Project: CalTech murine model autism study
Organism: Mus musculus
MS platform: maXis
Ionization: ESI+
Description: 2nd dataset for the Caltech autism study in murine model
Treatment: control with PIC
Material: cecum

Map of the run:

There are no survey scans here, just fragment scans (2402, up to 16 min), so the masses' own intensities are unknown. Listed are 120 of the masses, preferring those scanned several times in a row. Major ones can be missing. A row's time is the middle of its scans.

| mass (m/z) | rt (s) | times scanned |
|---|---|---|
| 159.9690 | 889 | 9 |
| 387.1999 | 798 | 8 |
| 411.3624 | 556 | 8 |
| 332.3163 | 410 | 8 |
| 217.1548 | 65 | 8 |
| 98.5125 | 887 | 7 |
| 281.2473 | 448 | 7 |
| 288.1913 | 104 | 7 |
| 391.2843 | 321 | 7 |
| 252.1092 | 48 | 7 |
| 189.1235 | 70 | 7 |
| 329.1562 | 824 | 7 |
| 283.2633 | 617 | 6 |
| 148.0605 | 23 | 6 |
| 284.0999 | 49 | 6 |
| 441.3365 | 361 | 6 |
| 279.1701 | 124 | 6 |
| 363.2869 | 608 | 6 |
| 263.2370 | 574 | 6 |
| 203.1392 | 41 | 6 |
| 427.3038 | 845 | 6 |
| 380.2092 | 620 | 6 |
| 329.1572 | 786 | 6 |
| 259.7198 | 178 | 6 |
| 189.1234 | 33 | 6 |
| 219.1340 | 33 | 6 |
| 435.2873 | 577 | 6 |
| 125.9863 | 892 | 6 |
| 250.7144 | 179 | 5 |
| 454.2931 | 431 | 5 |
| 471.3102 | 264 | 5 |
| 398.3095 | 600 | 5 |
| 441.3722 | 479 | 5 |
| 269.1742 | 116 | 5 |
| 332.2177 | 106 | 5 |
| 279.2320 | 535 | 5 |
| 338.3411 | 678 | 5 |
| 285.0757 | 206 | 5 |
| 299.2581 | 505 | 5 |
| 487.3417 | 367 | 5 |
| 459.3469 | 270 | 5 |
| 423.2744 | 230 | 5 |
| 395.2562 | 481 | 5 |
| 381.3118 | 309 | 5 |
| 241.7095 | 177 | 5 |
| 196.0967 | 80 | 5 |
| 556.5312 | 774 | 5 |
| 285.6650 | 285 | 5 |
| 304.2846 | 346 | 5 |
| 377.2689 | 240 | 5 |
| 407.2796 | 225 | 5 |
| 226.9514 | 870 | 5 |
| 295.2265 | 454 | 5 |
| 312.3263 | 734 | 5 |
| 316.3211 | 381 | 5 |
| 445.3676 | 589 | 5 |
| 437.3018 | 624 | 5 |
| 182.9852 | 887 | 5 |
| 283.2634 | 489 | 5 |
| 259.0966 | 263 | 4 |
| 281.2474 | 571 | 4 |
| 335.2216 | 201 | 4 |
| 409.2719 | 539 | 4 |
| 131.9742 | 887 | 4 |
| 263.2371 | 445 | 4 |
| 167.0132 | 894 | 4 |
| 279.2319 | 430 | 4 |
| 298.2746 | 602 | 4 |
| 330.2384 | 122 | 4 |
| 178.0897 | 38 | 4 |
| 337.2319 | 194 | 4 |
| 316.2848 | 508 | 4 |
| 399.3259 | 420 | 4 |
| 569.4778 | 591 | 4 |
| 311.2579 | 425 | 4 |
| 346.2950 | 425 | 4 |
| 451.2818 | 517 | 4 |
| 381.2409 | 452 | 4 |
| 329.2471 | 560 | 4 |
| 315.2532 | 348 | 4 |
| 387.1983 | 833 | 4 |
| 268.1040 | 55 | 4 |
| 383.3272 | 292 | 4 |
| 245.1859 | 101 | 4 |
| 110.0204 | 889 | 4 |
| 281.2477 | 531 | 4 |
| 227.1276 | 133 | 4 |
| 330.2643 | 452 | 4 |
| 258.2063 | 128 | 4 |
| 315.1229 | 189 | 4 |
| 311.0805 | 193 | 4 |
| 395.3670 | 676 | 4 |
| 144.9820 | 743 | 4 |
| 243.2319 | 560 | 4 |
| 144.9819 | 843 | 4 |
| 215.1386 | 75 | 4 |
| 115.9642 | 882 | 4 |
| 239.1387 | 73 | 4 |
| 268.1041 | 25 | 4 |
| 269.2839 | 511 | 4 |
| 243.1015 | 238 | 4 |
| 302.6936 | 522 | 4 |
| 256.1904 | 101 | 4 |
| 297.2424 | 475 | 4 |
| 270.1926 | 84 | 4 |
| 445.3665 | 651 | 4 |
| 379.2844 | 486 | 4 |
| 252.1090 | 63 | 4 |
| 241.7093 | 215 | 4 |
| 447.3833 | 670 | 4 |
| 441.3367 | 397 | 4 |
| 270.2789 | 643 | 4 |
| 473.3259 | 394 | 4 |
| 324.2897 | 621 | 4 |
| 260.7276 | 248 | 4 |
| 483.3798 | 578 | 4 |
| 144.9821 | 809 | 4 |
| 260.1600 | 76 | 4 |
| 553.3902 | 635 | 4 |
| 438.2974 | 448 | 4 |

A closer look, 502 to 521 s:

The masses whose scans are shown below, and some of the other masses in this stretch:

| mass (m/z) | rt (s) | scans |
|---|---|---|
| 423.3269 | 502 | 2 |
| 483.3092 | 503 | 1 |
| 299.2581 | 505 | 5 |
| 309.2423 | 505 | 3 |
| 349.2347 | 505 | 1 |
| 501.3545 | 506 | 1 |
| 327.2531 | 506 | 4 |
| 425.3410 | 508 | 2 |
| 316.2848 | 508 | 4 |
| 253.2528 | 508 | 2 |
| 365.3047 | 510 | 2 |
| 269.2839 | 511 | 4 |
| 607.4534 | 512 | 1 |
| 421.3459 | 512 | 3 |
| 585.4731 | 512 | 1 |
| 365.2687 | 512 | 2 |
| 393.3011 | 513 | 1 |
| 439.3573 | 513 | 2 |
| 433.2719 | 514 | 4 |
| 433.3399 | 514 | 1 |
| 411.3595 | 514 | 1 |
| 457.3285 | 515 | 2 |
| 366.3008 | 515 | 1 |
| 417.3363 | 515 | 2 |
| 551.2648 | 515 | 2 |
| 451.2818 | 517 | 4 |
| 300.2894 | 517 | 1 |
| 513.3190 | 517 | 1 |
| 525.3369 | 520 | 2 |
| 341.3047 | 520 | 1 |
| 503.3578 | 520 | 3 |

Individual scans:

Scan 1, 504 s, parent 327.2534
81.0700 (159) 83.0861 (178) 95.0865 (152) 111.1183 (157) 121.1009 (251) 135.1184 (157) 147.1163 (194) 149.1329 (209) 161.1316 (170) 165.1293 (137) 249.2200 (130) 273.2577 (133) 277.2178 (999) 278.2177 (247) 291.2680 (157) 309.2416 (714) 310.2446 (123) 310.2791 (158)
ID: C19H35O4+; most likely C19H34O4 as [M+H]+. No structure assigned. (p = 0.90).
Peak formulas, by exact mass: m/z 81.0700 C6H9+; m/z 83.0861 C6H11+; m/z 95.0865 C7H11+; m/z 121.1009 C9H13+; m/z 147.1163 C11H15+; m/z 149.1329 C11H17+; m/z 161.1316 C12H17+; m/z 249.2200 C17H29O+; m/z 277.2178 C18H29O2+; m/z 309.2416 C19H33O3+

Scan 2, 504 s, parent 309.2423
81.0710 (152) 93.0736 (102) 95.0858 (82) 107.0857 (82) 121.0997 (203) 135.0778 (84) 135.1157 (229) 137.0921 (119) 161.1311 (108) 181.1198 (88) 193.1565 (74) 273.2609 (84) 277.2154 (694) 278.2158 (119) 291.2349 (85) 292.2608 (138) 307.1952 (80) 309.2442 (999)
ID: Appears at about the same time as scan 1, and the two masses fit one molecule, C19H34O4, as [M+H]+ there and [M+H-H2O]+ here. That would make the ion C19H33O3+.

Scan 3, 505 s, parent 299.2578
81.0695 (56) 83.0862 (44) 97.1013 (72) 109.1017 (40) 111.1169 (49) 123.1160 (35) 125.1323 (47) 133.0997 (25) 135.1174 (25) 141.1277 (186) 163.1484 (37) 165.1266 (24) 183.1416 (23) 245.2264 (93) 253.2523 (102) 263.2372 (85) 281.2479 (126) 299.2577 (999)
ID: Ion formula C18H35O3+; adduct and structure open. (p = 1.00).
Peak formulas, by exact mass: m/z 81.0695 C6H9+; m/z 83.0862 C6H11+; m/z 97.1013 C7H13+; m/z 109.1017 C8H13+; m/z 111.1169 C8H15+; m/z 123.1160 C9H15+; m/z 125.1323 C9H17+; m/z 135.1174 C10H15+; m/z 141.1277 C9H17O+; m/z 163.1484 C12H19+; m/z 245.2264 C18H29+; m/z 253.2523 C17H33O+; m/z 263.2372 C18H31O+; m/z 281.2479 C18H33O2+; m/z 299.2577 C18H35O3+ (precursor)

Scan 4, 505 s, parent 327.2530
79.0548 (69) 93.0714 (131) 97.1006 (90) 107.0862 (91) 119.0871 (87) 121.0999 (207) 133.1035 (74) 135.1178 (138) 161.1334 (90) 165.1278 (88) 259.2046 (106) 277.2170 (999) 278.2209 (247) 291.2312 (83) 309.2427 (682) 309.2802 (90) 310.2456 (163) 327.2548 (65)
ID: C19H35O4+; most likely C19H34O4 as [M+H]+. No structure assigned. (p = 0.92).
Peak formulas, by exact mass: m/z 79.0548 C6H7+; m/z 97.1006 C7H13+; m/z 107.0862 C8H11+; m/z 121.0999 C9H13+; m/z 135.1178 C10H15+; m/z 161.1334 C12H17+; m/z 165.1278 C11H17O+; m/z 259.2046 C18H27O+; m/z 277.2170 C18H29O2+; m/z 291.2312 C19H31O2+; m/z 309.2427 C19H33O3+; m/z 327.2548 C19H35O4+ (precursor)

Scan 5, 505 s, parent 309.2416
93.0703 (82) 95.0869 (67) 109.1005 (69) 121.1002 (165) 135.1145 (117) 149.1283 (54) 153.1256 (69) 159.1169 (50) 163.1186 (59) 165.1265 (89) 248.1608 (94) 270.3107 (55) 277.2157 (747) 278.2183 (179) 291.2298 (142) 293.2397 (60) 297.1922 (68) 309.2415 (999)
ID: Elutes with scan 1, and the two masses fit one molecule, C19H34O4, as [M+H]+ there and [M+H-H2O]+ here. That would make the ion C19H33O3+.
Peak formulas, by exact mass: m/z 93.0703 C7H9+; m/z 109.1005 C8H13+; m/z 121.1002 C9H13+; m/z 159.1169 C12H15+; m/z 165.1265 C11H17O+; m/z 277.2157 C18H29O2+; m/z 291.2298 C19H31O2+; m/z 309.2415 C19H33O3+ (precursor)

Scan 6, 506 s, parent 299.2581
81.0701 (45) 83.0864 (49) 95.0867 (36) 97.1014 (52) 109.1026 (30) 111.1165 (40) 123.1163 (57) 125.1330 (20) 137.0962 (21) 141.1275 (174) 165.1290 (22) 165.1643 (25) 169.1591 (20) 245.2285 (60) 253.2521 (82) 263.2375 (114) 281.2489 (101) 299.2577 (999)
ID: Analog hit: FA 18:2 | [M+H]+ | delta +18.0106 | +H2O. That gives C18H35O3+. Treat the relationship as a lead only.
Peak formulas, by exact mass: m/z 81.0701 C6H9+; m/z 83.0864 C6H11+; m/z 95.0867 C7H11+; m/z 97.1014 C7H13+; m/z 111.1165 C8H15+; m/z 123.1163 C9H15+; m/z 125.1330 C9H17+; m/z 137.0962 C9H13O+; m/z 141.1275 C9H17O+; m/z 165.1643 C12H21+; m/z 169.1591 C11H21O+; m/z 263.2375 C18H31O+; m/z 281.2489 C18H33O2+; m/z 299.2577 C18H35O3+ (precursor)

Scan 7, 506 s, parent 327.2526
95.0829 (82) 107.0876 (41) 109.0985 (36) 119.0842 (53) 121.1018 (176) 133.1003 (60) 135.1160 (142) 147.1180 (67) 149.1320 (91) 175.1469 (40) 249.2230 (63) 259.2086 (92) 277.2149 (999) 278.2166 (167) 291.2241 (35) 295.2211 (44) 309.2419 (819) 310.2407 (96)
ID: C19H35O4+; most likely C19H34O4 as [M+H]+. No structure assigned. (p = 0.93).
Peak formulas, by exact mass: m/z 119.0842 C9H11+; m/z 121.1018 C9H13+; m/z 133.1003 C10H13+; m/z 135.1160 C10H15+; m/z 147.1180 C11H15+; m/z 149.1320 C11H17+; m/z 175.1469 C13H19+; m/z 249.2230 C17H29O+; m/z 277.2149 C18H29O2+; m/z 309.2419 C19H33O3+

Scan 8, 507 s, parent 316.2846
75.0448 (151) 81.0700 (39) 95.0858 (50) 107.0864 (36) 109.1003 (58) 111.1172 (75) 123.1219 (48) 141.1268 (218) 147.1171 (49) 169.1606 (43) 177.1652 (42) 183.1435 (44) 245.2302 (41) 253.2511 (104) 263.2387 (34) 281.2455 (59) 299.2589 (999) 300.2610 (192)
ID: Ion formula C18H38NO3+; adduct and structure open. (p = 1.00).
Peak formulas, by exact mass: m/z 75.0448 C3H7O2+; m/z 95.0858 C7H11+; m/z 109.1003 C8H13+; m/z 111.1172 C8H15+; m/z 141.1268 C9H17O+; m/z 147.1171 C11H15+; m/z 253.2511 C17H33O+; m/z 281.2455 C18H33O2+; m/z 299.2589 C18H35O3+

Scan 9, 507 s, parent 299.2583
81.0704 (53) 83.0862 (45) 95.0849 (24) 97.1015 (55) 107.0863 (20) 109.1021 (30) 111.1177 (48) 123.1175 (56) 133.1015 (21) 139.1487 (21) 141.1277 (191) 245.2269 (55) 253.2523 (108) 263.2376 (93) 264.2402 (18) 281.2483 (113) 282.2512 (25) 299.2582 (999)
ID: Ion formula C18H35O3+; adduct and structure open. (p = 1.00). Class: Fatty Acyls.
Peak formulas, by exact mass: m/z 81.0704 C6H9+; m/z 83.0862 C6H11+; m/z 95.0849 C7H11+; m/z 97.1015 C7H13+; m/z 107.0863 C8H11+; m/z 109.1021 C8H13+; m/z 111.1177 C8H15+; m/z 123.1175 C9H15+; m/z 133.1015 C10H13+; m/z 139.1487 C10H19+; m/z 141.1277 C9H17O+; m/z 245.2269 C18H29+; m/z 253.2523 C17H33O+; m/z 263.2376 C18H31O+; m/z 281.2483 C18H33O2+; m/z 299.2582 C18H35O3+ (precursor)

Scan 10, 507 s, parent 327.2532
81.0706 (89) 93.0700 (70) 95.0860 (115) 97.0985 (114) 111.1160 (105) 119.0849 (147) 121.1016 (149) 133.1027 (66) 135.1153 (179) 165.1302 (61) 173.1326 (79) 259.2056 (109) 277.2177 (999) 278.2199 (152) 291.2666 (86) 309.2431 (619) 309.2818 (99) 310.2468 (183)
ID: C19H35O4+; most likely C19H34O4 as [M+H]+. No structure assigned. (p = 0.90).
Peak formulas, by exact mass: m/z 81.0706 C6H9+; m/z 93.0700 C7H9+; m/z 95.0860 C7H11+; m/z 111.1160 C8H15+; m/z 119.0849 C9H11+; m/z 121.1016 C9H13+; m/z 173.1326 C13H17+; m/z 259.2056 C18H27O+; m/z 277.2177 C18H29O2+; m/z 309.2431 C19H33O3+

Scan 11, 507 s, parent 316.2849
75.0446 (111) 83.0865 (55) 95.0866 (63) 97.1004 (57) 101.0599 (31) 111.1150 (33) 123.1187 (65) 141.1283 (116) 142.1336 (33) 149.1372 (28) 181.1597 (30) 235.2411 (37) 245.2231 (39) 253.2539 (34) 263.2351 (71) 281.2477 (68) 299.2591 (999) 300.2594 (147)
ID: C18H38NO3+; most likely C18H34O3 as [M+NH4]+. No structure assigned. (p = 0.94).
Ranked candidates for C18H34O3 [M+NH4]+: 10-Oxooctadecanoic acid, CCCCCCCCC(=O)CCCCCCCCC(=O)O: 28%; FA 18:1+1O, CCCCCCCCC1OC1CCCCCCCC(=O)O: 5%; other: 67%
Peak formulas, by exact mass: m/z 75.0446 C3H7O2+; m/z 83.0865 C6H11+; m/z 95.0866 C7H11+; m/z 97.1004 C7H13+; m/z 141.1283 C9H17O+; m/z 263.2351 C18H31O+; m/z 281.2477 C18H33O2+; m/z 299.2591 C18H35O3+

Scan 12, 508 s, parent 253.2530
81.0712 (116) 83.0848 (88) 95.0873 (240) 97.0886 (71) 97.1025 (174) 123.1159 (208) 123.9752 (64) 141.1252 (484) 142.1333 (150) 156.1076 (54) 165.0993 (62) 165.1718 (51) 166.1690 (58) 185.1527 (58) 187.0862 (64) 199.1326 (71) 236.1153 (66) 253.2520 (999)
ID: Tentative composition C17H33O+.

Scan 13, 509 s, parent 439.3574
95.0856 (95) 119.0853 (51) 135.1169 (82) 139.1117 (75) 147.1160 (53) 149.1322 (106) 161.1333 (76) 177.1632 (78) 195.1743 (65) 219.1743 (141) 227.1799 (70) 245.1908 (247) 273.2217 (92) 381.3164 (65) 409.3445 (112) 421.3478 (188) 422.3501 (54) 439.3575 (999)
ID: Ion formula C30H47O2+; adduct and structure open. (p = 1.00).
Peak formulas, by exact mass: m/z 95.0856 C7H11+; m/z 119.0853 C9H11+; m/z 135.1169 C10H15+; m/z 139.1117 C9H15O+; m/z 147.1160 C11H15+; m/z 149.1322 C11H17+; m/z 161.1333 C12H17+; m/z 177.1632 C13H21+; m/z 195.1743 C13H23O+; m/z 219.1743 C15H23O+; m/z 227.1799 C17H23+; m/z 245.1908 C17H25O+; m/z 273.2217 C19H29O+; m/z 381.3164 C27H41O+; m/z 409.3445 C29H45O+; m/z 421.3478 C30H45O+; m/z 439.3575 C30H47O2+ (precursor)

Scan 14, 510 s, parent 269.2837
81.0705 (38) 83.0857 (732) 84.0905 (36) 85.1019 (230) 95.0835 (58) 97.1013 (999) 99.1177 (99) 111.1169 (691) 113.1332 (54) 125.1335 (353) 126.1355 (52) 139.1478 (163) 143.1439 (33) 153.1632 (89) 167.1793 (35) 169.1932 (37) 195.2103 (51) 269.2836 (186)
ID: Ion formula C18H37O+; adduct and structure open. (p = 1.00).
Peak formulas, by exact mass: m/z 83.0857 C6H11+; m/z 85.1019 C6H13+; m/z 97.1013 C7H13+; m/z 99.1177 C7H15+; m/z 111.1169 C8H15+; m/z 113.1332 C8H17+; m/z 125.1335 C9H17+; m/z 139.1478 C10H19+; m/z 153.1632 C11H21+; m/z 195.2103 C14H27+; m/z 269.2836 C18H37O+ (precursor)

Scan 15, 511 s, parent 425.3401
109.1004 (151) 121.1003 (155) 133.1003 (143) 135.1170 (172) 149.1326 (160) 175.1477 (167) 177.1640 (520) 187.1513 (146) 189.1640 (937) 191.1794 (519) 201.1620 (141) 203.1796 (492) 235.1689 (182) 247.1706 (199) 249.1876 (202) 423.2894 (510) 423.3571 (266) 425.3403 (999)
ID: Ion formula C29H45O2+; adduct and structure open. (p = 1.00).
Peak formulas, by exact mass: m/z 109.1004 C8H13+; m/z 121.1003 C9H13+; m/z 133.1003 C10H13+; m/z 135.1170 C10H15+; m/z 149.1326 C11H17+; m/z 175.1477 C13H19+; m/z 177.1640 C13H21+; m/z 189.1640 C14H21+; m/z 191.1794 C14H23+; m/z 203.1796 C15H23+; m/z 235.1689 C15H23O2+; m/z 247.1706 C16H23O2+; m/z 425.3403 C29H45O2+ (precursor)

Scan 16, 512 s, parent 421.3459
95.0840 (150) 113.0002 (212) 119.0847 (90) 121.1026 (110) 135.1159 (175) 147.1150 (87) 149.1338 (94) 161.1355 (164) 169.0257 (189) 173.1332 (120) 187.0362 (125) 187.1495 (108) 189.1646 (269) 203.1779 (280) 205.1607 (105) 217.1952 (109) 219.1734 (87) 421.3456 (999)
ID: Ion formula C30H45O+; adduct and structure open. (p = 0.91).
Peak formulas, by exact mass: m/z 119.0847 C9H11+; m/z 135.1159 C10H15+; m/z 149.1338 C11H17+; m/z 173.1332 C13H17+; m/z 187.1495 C14H19+; m/z 189.1646 C14H21+; m/z 203.1779 C15H23+; m/z 217.1952 C16H25+; m/z 219.1734 C15H23O+; m/z 421.3456 C30H45O+ (precursor)

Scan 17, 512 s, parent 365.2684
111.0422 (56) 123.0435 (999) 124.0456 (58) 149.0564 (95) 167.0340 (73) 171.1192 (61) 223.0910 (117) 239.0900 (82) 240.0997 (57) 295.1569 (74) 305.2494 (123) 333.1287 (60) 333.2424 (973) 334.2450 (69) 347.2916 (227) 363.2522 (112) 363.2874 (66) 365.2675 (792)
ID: C22H37O4+; most likely C22H36O4 as [M+H]+. No structure assigned. (p = 0.74).
Peak formulas, by exact mass: m/z 123.0435 C7H7O2+; m/z 167.0340 C8H7O4+; m/z 305.2494 C20H33O2+; m/z 333.2424 C21H33O3+; m/z 365.2675 C22H37O4+ (precursor)

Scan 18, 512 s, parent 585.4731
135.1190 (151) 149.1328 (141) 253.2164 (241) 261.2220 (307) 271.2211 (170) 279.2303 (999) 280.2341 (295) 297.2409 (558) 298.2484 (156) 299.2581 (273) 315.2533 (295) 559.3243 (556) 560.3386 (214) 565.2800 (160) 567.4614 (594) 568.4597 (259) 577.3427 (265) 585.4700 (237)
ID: Tentative composition C34H65O7+.
Peak formulas, by exact mass: m/z 149.1328 C11H17+; m/z 253.2164 C16H29O2+; m/z 261.2220 C18H29O+; m/z 279.2303 C18H31O2+; m/z 297.2409 C18H33O3+; m/z 299.2581 C18H35O3+; m/z 315.2533 C18H35O4+; m/z 567.4614 C34H63O6+; m/z 585.4700 C34H65O7+ (precursor)

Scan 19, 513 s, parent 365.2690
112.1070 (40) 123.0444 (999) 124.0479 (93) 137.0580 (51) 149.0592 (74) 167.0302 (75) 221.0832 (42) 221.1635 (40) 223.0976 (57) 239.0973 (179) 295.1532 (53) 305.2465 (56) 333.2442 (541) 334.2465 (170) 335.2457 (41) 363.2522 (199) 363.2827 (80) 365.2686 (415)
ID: C22H37O4+; most likely C22H36O4 as [M+H]+. No structure assigned. (p = 0.79).
Peak formulas, by exact mass: m/z 123.0444 C7H7O2+; m/z 149.0592 C9H9O2+; m/z 223.0976 C12H15O4+; m/z 305.2465 C20H33O2+; m/z 333.2442 C21H33O3+; m/z 365.2686 C22H37O4+ (precursor)

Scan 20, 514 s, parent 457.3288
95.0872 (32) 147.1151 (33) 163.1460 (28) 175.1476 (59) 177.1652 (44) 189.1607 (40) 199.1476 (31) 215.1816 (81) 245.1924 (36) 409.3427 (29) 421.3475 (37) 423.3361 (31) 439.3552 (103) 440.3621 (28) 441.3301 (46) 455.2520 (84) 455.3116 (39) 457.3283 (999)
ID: Not annotated.

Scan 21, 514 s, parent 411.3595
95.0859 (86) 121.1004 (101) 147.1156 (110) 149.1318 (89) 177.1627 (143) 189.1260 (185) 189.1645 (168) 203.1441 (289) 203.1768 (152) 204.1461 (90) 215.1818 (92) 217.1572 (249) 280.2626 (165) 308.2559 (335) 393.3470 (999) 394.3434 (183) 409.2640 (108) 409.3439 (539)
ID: Precursor loses H2O to 393.3470. Low-mass fragments fit 95.0859 C7H11+. Ranked ion formulas (unconfirmed): C24H47N2O3+ 0.44.

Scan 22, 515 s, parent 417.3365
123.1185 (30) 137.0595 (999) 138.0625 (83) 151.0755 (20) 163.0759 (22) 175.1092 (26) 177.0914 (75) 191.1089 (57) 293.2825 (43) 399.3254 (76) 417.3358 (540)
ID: Ion formula C27H45O3+; adduct and structure open. (p = 1.00).
Peak formulas, by exact mass: m/z 137.0595 C8H9O2+; m/z 177.0914 C11H13O2+; m/z 293.2825 C20H37O+; m/z 399.3254 C27H43O2+; m/z 417.3358 C27H45O3+ (precursor)

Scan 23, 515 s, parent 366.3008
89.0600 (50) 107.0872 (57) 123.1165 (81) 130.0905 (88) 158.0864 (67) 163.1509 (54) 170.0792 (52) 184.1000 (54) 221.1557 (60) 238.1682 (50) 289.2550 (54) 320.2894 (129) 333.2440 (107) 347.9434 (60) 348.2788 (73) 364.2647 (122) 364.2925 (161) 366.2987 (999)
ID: Tentative composition C22H40NO3+.

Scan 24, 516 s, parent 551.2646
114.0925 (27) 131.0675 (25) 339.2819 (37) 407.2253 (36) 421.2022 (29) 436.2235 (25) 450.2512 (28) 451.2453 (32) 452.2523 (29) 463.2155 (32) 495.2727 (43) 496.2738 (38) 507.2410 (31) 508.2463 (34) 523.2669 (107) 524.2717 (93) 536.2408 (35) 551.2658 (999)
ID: Precursor loses CO to 523.2669. Low-mass fragments fit 114.0925 C6H12NO+.

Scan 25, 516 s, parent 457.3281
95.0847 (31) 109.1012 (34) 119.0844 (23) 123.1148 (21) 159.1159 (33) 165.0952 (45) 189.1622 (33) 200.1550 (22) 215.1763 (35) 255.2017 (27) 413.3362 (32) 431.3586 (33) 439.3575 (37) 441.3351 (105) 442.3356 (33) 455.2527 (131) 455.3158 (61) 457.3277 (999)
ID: Tentative composition C29H45O4+. This spectrum alone may not be enough to confirm it.

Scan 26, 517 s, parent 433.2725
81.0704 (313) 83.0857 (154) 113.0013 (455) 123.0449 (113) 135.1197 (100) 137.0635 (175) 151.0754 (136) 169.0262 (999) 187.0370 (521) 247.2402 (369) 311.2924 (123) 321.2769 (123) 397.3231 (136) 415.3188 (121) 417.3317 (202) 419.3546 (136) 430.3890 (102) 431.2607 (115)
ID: Low-mass fragments fit 123.0449 C7H7O2+, 83.0857 C6H11+, 81.0704 C6H9+.

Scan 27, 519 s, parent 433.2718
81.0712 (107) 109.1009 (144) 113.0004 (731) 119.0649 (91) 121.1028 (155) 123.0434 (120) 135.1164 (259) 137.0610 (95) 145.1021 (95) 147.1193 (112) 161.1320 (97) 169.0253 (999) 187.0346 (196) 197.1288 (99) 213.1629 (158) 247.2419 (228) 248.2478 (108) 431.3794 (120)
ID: Low-mass fragments fit 145.1021 C11H13+, 109.1009 C8H13+, 81.0712 C6H9+.

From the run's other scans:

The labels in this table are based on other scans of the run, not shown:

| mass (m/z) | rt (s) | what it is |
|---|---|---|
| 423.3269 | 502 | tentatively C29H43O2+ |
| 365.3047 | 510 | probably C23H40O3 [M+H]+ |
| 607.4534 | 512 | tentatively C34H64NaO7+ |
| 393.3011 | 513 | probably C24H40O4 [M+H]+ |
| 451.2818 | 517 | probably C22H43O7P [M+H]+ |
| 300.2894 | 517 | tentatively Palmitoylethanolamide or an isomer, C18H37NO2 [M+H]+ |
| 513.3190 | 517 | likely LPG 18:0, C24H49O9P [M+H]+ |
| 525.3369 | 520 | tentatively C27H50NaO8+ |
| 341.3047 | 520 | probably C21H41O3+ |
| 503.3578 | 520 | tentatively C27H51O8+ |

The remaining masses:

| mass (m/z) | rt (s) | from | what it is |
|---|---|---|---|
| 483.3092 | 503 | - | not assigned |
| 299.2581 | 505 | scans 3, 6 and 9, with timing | probably [M+H]+ of the molecule that gives 316.2848 (C18H34O3) |
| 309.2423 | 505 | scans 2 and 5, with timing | probably [M+H-H2O]+ of the molecule that gives 327.2531 (C19H34O4) |
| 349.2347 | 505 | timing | probably [M+Na]+ of the molecule that gives 327.2531 (C19H34O4) |
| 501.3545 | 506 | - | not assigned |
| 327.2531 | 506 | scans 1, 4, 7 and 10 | probably C19H34O4 [M+H]+ |
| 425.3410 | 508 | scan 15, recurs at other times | C29H45O2+ (perhaps background, or a peak's tail) |
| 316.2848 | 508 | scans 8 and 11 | probably C18H34O3 [M+NH4]+ |
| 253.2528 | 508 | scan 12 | tentatively C17H33O+ |
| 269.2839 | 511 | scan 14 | C18H37O+ |
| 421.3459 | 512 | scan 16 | C30H45O+ |
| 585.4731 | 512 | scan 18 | tentatively C34H65O7+ |
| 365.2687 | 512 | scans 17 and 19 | probably C22H36O4 [M+H]+ |
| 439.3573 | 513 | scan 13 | C30H47O2+ |
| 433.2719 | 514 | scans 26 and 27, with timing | probably [M+H-H2O]+ of the molecule that gives 451.2818 (C22H43O7P) |
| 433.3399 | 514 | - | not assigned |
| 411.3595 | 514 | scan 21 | not assigned |
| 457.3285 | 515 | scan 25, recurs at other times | tentatively C29H45O4+ (perhaps background, or a peak's tail) |
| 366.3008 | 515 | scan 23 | tentatively C22H40NO3+ |
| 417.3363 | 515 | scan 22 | C27H45O3+ |
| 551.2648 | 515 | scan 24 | not assigned |

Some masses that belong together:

- At 506 s, 3 masses probably come from one molecule, C19H34O4: 327.2531 [M+H]+, 349.2347 [M+Na]+ and 309.2423 [M+H-H2O]+.
- At 508 s, 2 masses probably come from one molecule, C18H34O3: 316.2848 [M+NH4]+ and 299.2581 [M+H]+.
- At 517 s, 2 masses probably come from one molecule, C22H43O7P: 451.2818 [M+H]+ and 433.2719 [M+H-H2O]+.